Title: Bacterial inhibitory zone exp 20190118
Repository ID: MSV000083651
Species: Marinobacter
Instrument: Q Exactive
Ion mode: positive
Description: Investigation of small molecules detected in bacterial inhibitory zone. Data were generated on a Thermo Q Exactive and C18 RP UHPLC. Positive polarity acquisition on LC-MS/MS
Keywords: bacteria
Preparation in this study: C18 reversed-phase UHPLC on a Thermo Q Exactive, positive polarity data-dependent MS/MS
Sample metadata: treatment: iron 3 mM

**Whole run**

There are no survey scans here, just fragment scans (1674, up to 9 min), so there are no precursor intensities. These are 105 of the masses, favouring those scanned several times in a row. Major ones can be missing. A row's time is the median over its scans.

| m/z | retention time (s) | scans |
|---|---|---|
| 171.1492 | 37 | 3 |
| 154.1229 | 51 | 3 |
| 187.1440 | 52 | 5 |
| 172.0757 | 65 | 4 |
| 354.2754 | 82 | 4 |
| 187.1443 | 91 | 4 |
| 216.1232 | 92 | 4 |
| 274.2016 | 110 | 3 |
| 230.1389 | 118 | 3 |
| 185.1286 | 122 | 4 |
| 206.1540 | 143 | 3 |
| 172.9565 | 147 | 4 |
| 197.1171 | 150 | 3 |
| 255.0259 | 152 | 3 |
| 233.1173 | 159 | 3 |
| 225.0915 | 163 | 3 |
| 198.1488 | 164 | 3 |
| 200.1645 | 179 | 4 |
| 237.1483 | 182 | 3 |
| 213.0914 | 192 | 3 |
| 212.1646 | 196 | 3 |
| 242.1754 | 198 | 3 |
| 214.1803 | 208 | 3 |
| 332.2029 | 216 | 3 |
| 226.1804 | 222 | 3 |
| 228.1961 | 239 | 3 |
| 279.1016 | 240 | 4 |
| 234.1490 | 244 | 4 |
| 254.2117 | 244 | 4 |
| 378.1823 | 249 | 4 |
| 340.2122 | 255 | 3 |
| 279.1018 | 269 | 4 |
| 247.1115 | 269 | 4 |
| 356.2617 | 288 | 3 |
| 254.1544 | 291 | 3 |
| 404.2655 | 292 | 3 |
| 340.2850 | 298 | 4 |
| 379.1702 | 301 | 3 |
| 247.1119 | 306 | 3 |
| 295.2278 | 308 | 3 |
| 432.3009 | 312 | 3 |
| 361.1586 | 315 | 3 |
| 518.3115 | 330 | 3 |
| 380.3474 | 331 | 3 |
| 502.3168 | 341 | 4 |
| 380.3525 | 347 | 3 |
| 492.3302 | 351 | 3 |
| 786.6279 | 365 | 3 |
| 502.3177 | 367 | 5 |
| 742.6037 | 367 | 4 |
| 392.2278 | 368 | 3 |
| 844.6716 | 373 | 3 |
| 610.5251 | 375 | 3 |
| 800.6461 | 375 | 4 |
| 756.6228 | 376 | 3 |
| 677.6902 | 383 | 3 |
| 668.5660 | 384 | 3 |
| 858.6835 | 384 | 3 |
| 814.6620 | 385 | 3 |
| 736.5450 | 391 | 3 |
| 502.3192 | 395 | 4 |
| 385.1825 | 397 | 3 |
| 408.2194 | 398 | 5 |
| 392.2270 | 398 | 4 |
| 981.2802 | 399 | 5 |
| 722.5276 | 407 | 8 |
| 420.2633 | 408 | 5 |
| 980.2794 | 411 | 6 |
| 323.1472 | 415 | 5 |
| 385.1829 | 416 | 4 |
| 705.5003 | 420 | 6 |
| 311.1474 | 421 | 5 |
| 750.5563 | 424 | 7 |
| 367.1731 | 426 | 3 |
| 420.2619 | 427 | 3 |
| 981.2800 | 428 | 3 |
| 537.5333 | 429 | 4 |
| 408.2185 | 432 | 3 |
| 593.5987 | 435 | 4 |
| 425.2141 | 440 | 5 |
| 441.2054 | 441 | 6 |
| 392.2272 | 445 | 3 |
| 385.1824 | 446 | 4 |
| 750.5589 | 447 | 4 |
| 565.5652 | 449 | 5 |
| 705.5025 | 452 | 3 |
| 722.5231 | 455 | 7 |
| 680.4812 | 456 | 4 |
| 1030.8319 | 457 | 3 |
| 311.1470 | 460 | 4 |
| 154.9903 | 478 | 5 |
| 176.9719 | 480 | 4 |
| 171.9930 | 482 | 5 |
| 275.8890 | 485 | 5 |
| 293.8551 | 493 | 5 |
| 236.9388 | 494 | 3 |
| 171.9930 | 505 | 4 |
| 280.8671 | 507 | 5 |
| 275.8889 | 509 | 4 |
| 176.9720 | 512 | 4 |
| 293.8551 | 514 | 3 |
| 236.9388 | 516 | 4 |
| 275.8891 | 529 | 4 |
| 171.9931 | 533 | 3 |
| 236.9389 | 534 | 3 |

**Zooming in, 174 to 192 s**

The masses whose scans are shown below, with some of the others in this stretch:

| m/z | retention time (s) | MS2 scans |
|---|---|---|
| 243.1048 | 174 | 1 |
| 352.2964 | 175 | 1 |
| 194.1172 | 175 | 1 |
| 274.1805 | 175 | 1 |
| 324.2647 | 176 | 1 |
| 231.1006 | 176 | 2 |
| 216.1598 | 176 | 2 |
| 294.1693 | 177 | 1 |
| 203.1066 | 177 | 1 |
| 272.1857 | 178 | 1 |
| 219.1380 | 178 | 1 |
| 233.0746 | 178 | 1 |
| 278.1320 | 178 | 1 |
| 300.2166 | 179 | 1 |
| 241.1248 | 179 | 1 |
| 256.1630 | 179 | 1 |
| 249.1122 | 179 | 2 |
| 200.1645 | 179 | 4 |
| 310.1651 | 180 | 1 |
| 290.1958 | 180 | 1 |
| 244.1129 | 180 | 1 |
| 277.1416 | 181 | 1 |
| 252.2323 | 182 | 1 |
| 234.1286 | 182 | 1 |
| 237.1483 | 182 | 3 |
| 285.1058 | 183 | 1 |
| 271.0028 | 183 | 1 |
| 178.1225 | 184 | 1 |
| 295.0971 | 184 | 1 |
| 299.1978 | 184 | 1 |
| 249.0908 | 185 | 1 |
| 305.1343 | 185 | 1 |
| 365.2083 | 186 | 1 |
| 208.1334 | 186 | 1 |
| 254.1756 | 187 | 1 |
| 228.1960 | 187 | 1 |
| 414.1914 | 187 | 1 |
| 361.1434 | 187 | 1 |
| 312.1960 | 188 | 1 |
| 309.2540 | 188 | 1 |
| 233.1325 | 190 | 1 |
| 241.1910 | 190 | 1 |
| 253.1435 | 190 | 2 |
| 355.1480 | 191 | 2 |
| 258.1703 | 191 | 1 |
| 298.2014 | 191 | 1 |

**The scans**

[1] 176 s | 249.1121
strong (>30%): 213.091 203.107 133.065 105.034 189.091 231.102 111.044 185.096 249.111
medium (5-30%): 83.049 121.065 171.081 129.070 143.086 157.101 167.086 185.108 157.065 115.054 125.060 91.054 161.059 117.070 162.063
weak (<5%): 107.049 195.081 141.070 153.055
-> Ion C14H17O4+, likely [M+H]+ of C14H16O4; structure open. (p = 0.87).
Assigned peaks: 83.049 C5H7O+ | 91.054 C7H7+ | 105.034 C7H5O+ | 107.049 C7H7O+ | 111.044 C6H7O2+ | 115.054 C9H7+ | 117.070 C9H9+ | 121.065 C8H9O+ | 125.060 C7H9O2+ | 129.070 C10H9+ | 133.065 C9H9O+ | 141.070 C11H9+ | 143.086 C11H11+ | 153.055 C8H9O3+ | 157.065 C11H9O+ | 157.101 C12H13+ | 161.059 C10H9O2+ | 167.086 C13H11+ | 171.081 C12H11O+ | 185.096 C13H13O+ | 189.091 C12H13O2+ | 195.081 C14H11O+ | 203.107 C13H15O2+ | 213.091 C14H13O2+ | 231.102 C14H15O3+ | 249.111 C14H17O4+ (precursor)

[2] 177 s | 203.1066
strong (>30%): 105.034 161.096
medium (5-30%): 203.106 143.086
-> Composition C13H15O2+; not identified further. (p = 0.99).
Assigned peaks: 105.034 C7H5O+ | 143.086 C11H11+ | 161.096 C11H13O+ | 203.106 C13H15O2+ (precursor)

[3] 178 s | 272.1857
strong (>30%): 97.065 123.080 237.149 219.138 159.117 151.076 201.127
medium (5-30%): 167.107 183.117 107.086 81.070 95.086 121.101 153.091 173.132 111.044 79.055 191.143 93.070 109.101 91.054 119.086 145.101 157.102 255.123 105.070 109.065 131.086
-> Ion formula probably C14H26NO4+. (p = 0.79).
Assigned peaks: 79.055 C6H7+ | 81.070 C6H9+ | 91.054 C7H7+ | 93.070 C7H9+ | 95.086 C7H11+ | 97.065 C6H9O+ | 105.070 C8H9+ | 107.086 C8H11+ | 109.065 C7H9O+ | 109.101 C8H13+ | 111.044 C6H7O2+ | 119.086 C9H11+ | 121.101 C9H13+ | 131.086 C10H11+ | 145.101 C11H13+ | 153.091 C9H13O2+ | 157.102 C12H13+ | 159.117 C12H15+ | 167.107 C10H15O2+ | 173.132 C13H17+ | 183.117 C14H15+ | 191.143 C13H19O+ | 201.127 C14H17O+ | 219.138 C14H19O2+ | 237.149 C14H21O3+

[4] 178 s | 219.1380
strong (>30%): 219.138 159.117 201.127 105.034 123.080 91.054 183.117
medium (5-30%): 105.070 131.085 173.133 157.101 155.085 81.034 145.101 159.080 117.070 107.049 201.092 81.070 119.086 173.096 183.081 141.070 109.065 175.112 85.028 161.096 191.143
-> Composition C14H19O2+; not identified further. (p = 1.00).
Assigned peaks: 81.034 C5H5O+ | 81.070 C6H9+ | 85.028 C4H5O2+ | 91.054 C7H7+ | 105.034 C7H5O+ | 105.070 C8H9+ | 107.049 C7H7O+ | 109.065 C7H9O+ | 117.070 C9H9+ | 119.086 C9H11+ | 131.085 C10H11+ | 141.070 C11H9+ | 145.101 C11H13+ | 155.085 C12H11+ | 157.101 C12H13+ | 159.080 C11H11O+ | 159.117 C12H15+ | 161.096 C11H13O+ | 173.096 C12H13O+ | 173.133 C13H17+ | 175.112 C12H15O+ | 183.117 C14H15+ | 191.143 C13H19O+ | 201.127 C14H17O+ | 219.138 C14H19O2+ (precursor)

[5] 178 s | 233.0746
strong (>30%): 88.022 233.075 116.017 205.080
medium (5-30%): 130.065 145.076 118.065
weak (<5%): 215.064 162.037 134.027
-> Composition C12H13N2OS+; not identified further. (p = 1.00).
Assigned peaks: 88.022 C3H6NS+ | 116.017 C4H6NOS+ | 118.065 C8H8N+ | 130.065 C9H8N+ | 145.076 C9H9N2+ | 162.037 C9H8NS+ | 205.080 C11H13N2S+ | 215.064 C12H11N2S+ | 233.075 C12H13N2OS+ (precursor)

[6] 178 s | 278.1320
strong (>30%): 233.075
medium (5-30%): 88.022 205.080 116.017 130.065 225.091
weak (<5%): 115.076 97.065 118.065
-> Best formula C14H19N3OS as [M+H]+; not identified further.
Assigned peaks: 88.022 C3H6NS+ | 116.017 C4H6NOS+ | 130.065 C9H8N+ | 205.080 C11H13N2S+ | 233.075 C12H13N2OS+

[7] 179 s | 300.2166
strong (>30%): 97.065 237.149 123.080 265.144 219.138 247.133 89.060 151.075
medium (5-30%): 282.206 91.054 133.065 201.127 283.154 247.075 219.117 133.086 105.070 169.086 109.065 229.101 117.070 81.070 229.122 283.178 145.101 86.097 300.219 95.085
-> Ion formula probably C16H30NO4+. (p = 0.84).
Assigned peaks: 81.070 C6H9+ | 91.054 C7H7+ | 95.085 C7H11+ | 97.065 C6H9O+ | 105.070 C8H9+ | 109.065 C7H9O+ | 117.070 C9H9+ | 133.065 C9H9O+ | 145.101 C11H13+ | 151.075 C9H11O2+ | 169.086 C9H13O3+ | 201.127 C14H17O+ | 219.138 C14H19O2+ | 237.149 C14H21O3+ | 282.206 C16H28NO3+ | 300.219 C16H30NO4+ (precursor)

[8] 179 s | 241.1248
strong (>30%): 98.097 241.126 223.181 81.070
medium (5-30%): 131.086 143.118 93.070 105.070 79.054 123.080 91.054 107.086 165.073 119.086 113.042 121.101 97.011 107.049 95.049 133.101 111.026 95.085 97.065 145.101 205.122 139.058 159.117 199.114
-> Fragments with one fitting formula: 133.101 C10H13+, 121.101 C9H13+, 119.086 C9H11+, 107.086 C8H11+, 105.070 C8H9+, 97.065 C6H9O+, 95.085 C7H11+, 95.049 C6H7O+, 93.070 C7H9+, 91.054 C7H7+, 81.070 C6H9+, 79.054 C6H7+. Commonly read as 91.054 (benzyl or tropylium), though other structures fit.

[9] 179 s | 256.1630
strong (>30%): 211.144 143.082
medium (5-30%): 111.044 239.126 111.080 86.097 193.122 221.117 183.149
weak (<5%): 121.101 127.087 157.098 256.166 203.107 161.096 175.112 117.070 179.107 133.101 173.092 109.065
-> Ion C12H22N3O3+, likely [M+H]+ of C12H21N3O3; structure open. (p = 0.72).
Assigned peaks: 86.097 C5H12N+ | 111.044 C6H7O2+ | 111.080 C7H11O+ | 143.082 C6H11N2O2+ | 183.149 C10H19N2O+ | 211.144 C11H19N2O2+ | 256.166 C12H22N3O3+ (precursor)

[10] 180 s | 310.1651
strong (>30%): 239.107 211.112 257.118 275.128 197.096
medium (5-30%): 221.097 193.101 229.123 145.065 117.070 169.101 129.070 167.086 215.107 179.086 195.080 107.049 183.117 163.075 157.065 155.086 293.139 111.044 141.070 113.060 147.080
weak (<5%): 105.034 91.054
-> Composition C16H24NO5+; not identified further. (p = 0.91).
Assigned peaks: 91.054 C7H7+ | 105.034 C7H5O+ | 107.049 C7H7O+ | 111.044 C6H7O2+ | 113.060 C6H9O2+ | 117.070 C9H9+ | 129.070 C10H9+ | 141.070 C11H9+ | 145.065 C10H9O+ | 147.080 C10H11O+ | 155.086 C12H11+ | 157.065 C11H9O+ | 163.075 C10H11O2+ | 167.086 C13H11+ | 169.101 C13H13+ | 179.086 C14H11+ | 183.117 C14H15+ | 193.101 C15H13+ | 195.080 C14H11O+ | 197.096 C14H13O+ | 211.112 C15H15O+ | 215.107 C14H15O2+ | 221.097 C16H13O+ | 229.123 C15H17O2+ | 239.107 C16H15O2+ | 257.118 C16H17O3+ | 275.128 C16H19O4+ | 293.139 C16H21O5+

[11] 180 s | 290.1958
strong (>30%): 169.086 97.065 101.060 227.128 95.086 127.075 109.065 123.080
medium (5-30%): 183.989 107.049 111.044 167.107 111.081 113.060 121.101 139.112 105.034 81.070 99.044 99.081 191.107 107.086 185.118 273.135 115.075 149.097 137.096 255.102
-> Ion C14H28NO5+, likely [M+NH4]+ of C14H24O5; structure open. (p = 0.87).
Assigned peaks: 81.070 C6H9+ | 95.086 C7H11+ | 97.065 C6H9O+ | 99.044 C5H7O2+ | 99.081 C6H11O+ | 101.060 C5H9O2+ | 105.034 C7H5O+ | 107.049 C7H7O+ | 107.086 C8H11+ | 109.065 C7H9O+ | 111.044 C6H7O2+ | 111.081 C7H11O+ | 113.060 C6H9O2+ | 115.075 C6H11O2+ | 121.101 C9H13+ | 127.075 C7H11O2+ | 137.096 C9H13O+ | 139.112 C9H15O+ | 149.097 C10H13O+ | 185.118 C10H17O3+ | 191.107 C12H15O2+ | 227.128 C12H19O4+

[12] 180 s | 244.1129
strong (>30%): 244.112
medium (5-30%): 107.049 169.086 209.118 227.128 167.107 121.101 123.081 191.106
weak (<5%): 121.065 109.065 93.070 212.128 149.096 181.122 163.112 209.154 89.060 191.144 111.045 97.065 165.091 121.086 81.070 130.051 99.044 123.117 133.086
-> Fragments with one fitting formula: 149.096 C10H13O+, 123.117 C9H15+, 121.101 C9H13+, 121.065 C8H9O+, 111.045 C6H7O2+, 109.065 C7H9O+, 107.049 C7H7O+, 99.044 C5H7O2+, 97.065 C6H9O+, 93.070 C7H9+, 89.060 C4H9O2+, 81.070 C6H9+. Commonly read as 89.060 (polyethylene glycol unit), though other structures fit.

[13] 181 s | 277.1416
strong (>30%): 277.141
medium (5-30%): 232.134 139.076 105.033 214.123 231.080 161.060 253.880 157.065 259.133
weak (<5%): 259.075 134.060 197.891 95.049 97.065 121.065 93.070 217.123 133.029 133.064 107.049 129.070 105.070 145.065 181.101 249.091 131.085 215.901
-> Possibly a dimer of the ion at 139.076. Fragments with one fitting formula: 131.085 C10H11+, 129.070 C10H9+, 105.070 C8H9+, 97.065 C6H9O+, 93.070 C7H9+.

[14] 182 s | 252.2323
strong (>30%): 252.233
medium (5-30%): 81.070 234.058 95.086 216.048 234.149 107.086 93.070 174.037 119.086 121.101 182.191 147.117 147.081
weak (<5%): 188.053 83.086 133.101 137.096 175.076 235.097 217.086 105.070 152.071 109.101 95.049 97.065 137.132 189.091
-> Ion C16H30NO+, likely [M+H]+ of C16H29NO; structure open. A better scan would help confirm this. (p = 0.72).
Assigned peaks: 81.070 C6H9+ | 83.086 C6H11+ | 93.070 C7H9+ | 95.049 C6H7O+ | 95.086 C7H11+ | 97.065 C6H9O+ | 105.070 C8H9+ | 107.086 C8H11+ | 109.101 C8H13+ | 119.086 C9H11+ | 121.101 C9H13+ | 133.101 C10H13+ | 137.096 C9H13O+ | 137.132 C10H17+ | 182.191 C12H24N+ | 252.233 C16H30NO+ (precursor)

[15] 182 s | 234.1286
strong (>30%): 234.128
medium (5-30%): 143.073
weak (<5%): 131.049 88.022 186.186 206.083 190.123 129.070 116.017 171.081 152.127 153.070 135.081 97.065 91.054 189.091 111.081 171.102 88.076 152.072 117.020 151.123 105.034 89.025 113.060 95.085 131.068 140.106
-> Ranked ion formulas (unconfirmed): C17H16N+ 0.18. Fragments with one fitting formula: 129.070 C10H9+, 111.081 C7H11O+, 88.076 C4H10NO+.

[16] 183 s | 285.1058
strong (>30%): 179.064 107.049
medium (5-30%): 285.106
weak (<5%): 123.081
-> Ion C16H17N2OS+, likely [M+H]+ of C16H16N2OS; structure open. (p = 0.95).
Assigned peaks: 107.049 C7H7O+ | 179.064 C9H11N2S+ | 285.106 C16H17N2OS+ (precursor)

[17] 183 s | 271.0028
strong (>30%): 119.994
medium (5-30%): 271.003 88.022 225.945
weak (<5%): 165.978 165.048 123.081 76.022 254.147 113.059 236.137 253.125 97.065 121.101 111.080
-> Ion C10H11N2OS3+, likely [M+H]+ of C10H10N2OS3; structure open. (p = 0.85).
Assigned peaks: 88.022 C3H6NS+ | 119.994 C3H6NS2+ | 165.048 C8H9N2S+ | 165.978 C7H4NS2+ | 271.003 C10H11N2OS3+ (precursor)

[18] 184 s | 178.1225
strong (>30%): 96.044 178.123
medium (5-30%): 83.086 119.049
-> Ion C11H16NO+, likely [M+H]+ of C11H15NO; structure open. (p = 0.75).
Assigned peaks: 83.086 C6H11+ | 96.044 C5H6NO+ | 119.049 C8H7O+ | 178.123 C11H16NO+ (precursor)

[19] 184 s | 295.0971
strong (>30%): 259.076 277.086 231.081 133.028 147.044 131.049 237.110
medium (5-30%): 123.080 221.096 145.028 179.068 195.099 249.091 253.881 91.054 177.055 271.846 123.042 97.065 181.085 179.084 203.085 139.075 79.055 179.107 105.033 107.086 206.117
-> Ion formula probably C18H15O4+. (p = 0.81).
Assigned peaks: 79.055 C6H7+ | 91.054 C7H7+ | 97.065 C6H9O+ | 105.033 C7H5O+ | 131.049 C9H7O+ | 133.028 C8H5O2+ | 145.028 C9H5O2+ | 147.044 C9H7O2+ | 177.055 C10H9O3+ | 203.085 C16H11+ | 221.096 C16H13O+ | 231.081 C17H11O+ | 249.091 C17H13O2+ | 259.076 C18H11O2+ | 277.086 C18H13O3+

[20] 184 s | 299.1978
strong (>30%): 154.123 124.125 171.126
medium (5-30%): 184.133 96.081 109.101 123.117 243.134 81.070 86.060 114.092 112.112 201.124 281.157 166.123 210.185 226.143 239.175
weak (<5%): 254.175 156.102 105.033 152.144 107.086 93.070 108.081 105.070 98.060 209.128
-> Ion formula probably C15H27N2O4+. (p = 0.51).
Assigned peaks: 81.070 C6H9+ | 86.060 C4H8NO+ | 93.070 C7H9+ | 96.081 C6H10N+ | 98.060 C5H8NO+ | 105.033 C7H5O+ | 105.070 C8H9+ | 107.086 C8H11+ | 108.081 C7H10N+ | 109.101 C8H13+ | 112.112 C7H14N+ | 114.092 C6H12NO+ | 123.117 C9H15+ | 152.144 C10H18N+ | 154.123 C9H16NO+ | 156.102 C8H14NO2+ | 166.123 C10H16NO+ | 184.133 C10H18NO2+ | 201.124 C9H17N2O3+ | 209.128 C11H17N2O2+ | 210.185 C13H24NO+ | 226.143 C12H20NO3+ | 239.175 C13H23N2O2+ | 243.134 C11H19N2O4+ | 254.175 C14H24NO3+

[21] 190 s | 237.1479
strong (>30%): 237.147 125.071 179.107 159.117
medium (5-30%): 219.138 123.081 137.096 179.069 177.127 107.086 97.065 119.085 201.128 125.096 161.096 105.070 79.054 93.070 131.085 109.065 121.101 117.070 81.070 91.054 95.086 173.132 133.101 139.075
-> Composition C14H21O3+; not identified further. (p = 1.00).
Candidates for C14H20O3 [M+H]+, with the chance of each: CC(=O)C=C(C)C12OOC(C=C1C)CC2(C)C (0.10) | none of these (0.90)
Assigned peaks: 79.054 C6H7+ | 81.070 C6H9+ | 91.054 C7H7+ | 93.070 C7H9+ | 95.086 C7H11+ | 97.065 C6H9O+ | 105.070 C8H9+ | 107.086 C8H11+ | 109.065 C7H9O+ | 117.070 C9H9+ | 119.085 C9H11+ | 121.101 C9H13+ | 125.096 C8H13O+ | 131.085 C10H11+ | 133.101 C10H13+ | 137.096 C9H13O+ | 139.075 C8H11O2+ | 159.117 C12H15+ | 161.096 C11H13O+ | 173.132 C13H17+ | 177.127 C12H17O+ | 179.107 C11H15O2+ | 201.128 C14H17O+ | 219.138 C14H19O2+ | 237.147 C14H21O3+ (precursor)

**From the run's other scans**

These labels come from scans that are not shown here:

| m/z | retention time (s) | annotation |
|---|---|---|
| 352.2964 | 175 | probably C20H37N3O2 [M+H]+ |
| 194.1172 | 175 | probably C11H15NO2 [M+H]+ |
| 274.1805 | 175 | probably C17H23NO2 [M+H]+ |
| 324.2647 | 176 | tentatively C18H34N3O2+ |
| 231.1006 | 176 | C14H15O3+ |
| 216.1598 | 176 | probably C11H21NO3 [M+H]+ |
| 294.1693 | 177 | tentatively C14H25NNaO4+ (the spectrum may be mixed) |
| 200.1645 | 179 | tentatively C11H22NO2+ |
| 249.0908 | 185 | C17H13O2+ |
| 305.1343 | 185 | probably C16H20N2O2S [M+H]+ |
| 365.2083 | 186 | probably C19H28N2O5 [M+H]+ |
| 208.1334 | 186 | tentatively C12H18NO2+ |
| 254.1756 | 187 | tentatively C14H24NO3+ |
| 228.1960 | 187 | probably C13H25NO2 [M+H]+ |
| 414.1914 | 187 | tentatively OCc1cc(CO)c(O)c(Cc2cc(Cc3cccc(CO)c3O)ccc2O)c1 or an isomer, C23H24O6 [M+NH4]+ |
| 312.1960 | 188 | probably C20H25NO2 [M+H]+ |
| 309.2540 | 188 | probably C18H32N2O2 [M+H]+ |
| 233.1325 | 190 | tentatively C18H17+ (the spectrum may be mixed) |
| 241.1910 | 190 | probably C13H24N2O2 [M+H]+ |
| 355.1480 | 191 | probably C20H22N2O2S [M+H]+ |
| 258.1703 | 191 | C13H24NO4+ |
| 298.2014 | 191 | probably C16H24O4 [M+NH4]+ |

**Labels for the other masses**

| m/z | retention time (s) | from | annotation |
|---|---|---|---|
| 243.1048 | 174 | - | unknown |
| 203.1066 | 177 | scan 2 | C13H15O2+ |
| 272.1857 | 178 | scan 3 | tentatively C14H26NO4+ |
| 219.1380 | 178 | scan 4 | C14H19O2+ |
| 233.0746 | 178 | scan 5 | C12H13N2OS+ |
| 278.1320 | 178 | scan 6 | probably C14H19N3OS [M+H]+ |
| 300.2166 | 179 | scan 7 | tentatively C16H30NO4+ |
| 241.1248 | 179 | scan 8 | unknown |
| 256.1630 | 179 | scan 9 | probably C12H21N3O3 [M+H]+ |
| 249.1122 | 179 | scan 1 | probably C14H16O4 [M+H]+ |
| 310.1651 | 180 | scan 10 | C16H24NO5+ |
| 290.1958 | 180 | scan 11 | probably C14H24O5 [M+NH4]+ |
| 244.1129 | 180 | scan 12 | unknown |
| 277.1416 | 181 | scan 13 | unknown |
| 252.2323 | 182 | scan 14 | probably C16H29NO [M+H]+ |
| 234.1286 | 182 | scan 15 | unknown |
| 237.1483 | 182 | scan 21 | C14H21O3+ |
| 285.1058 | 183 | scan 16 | probably C16H16N2OS [M+H]+ |
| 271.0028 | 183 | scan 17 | probably C10H10N2OS3 [M+H]+ |
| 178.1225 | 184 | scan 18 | probably C11H15NO [M+H]+ |
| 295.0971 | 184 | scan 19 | tentatively C18H15O4+ |
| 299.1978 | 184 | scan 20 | tentatively C15H27N2O4+ |
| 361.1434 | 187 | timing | probably [M+H-2H2O]+ of the molecule that gives 414.1914 (C23H24O6) |
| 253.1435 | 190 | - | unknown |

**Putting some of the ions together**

- At 187 s, 2 masses probably come from one molecule, tentatively OCc1cc(CO)c(O)c(Cc2cc(Cc3cccc(CO)c3O)ccc2O)c1 or an isomer (C23H24O6): 414.1914 [M+NH4]+ and 361.1434 [M+H-2H2O]+.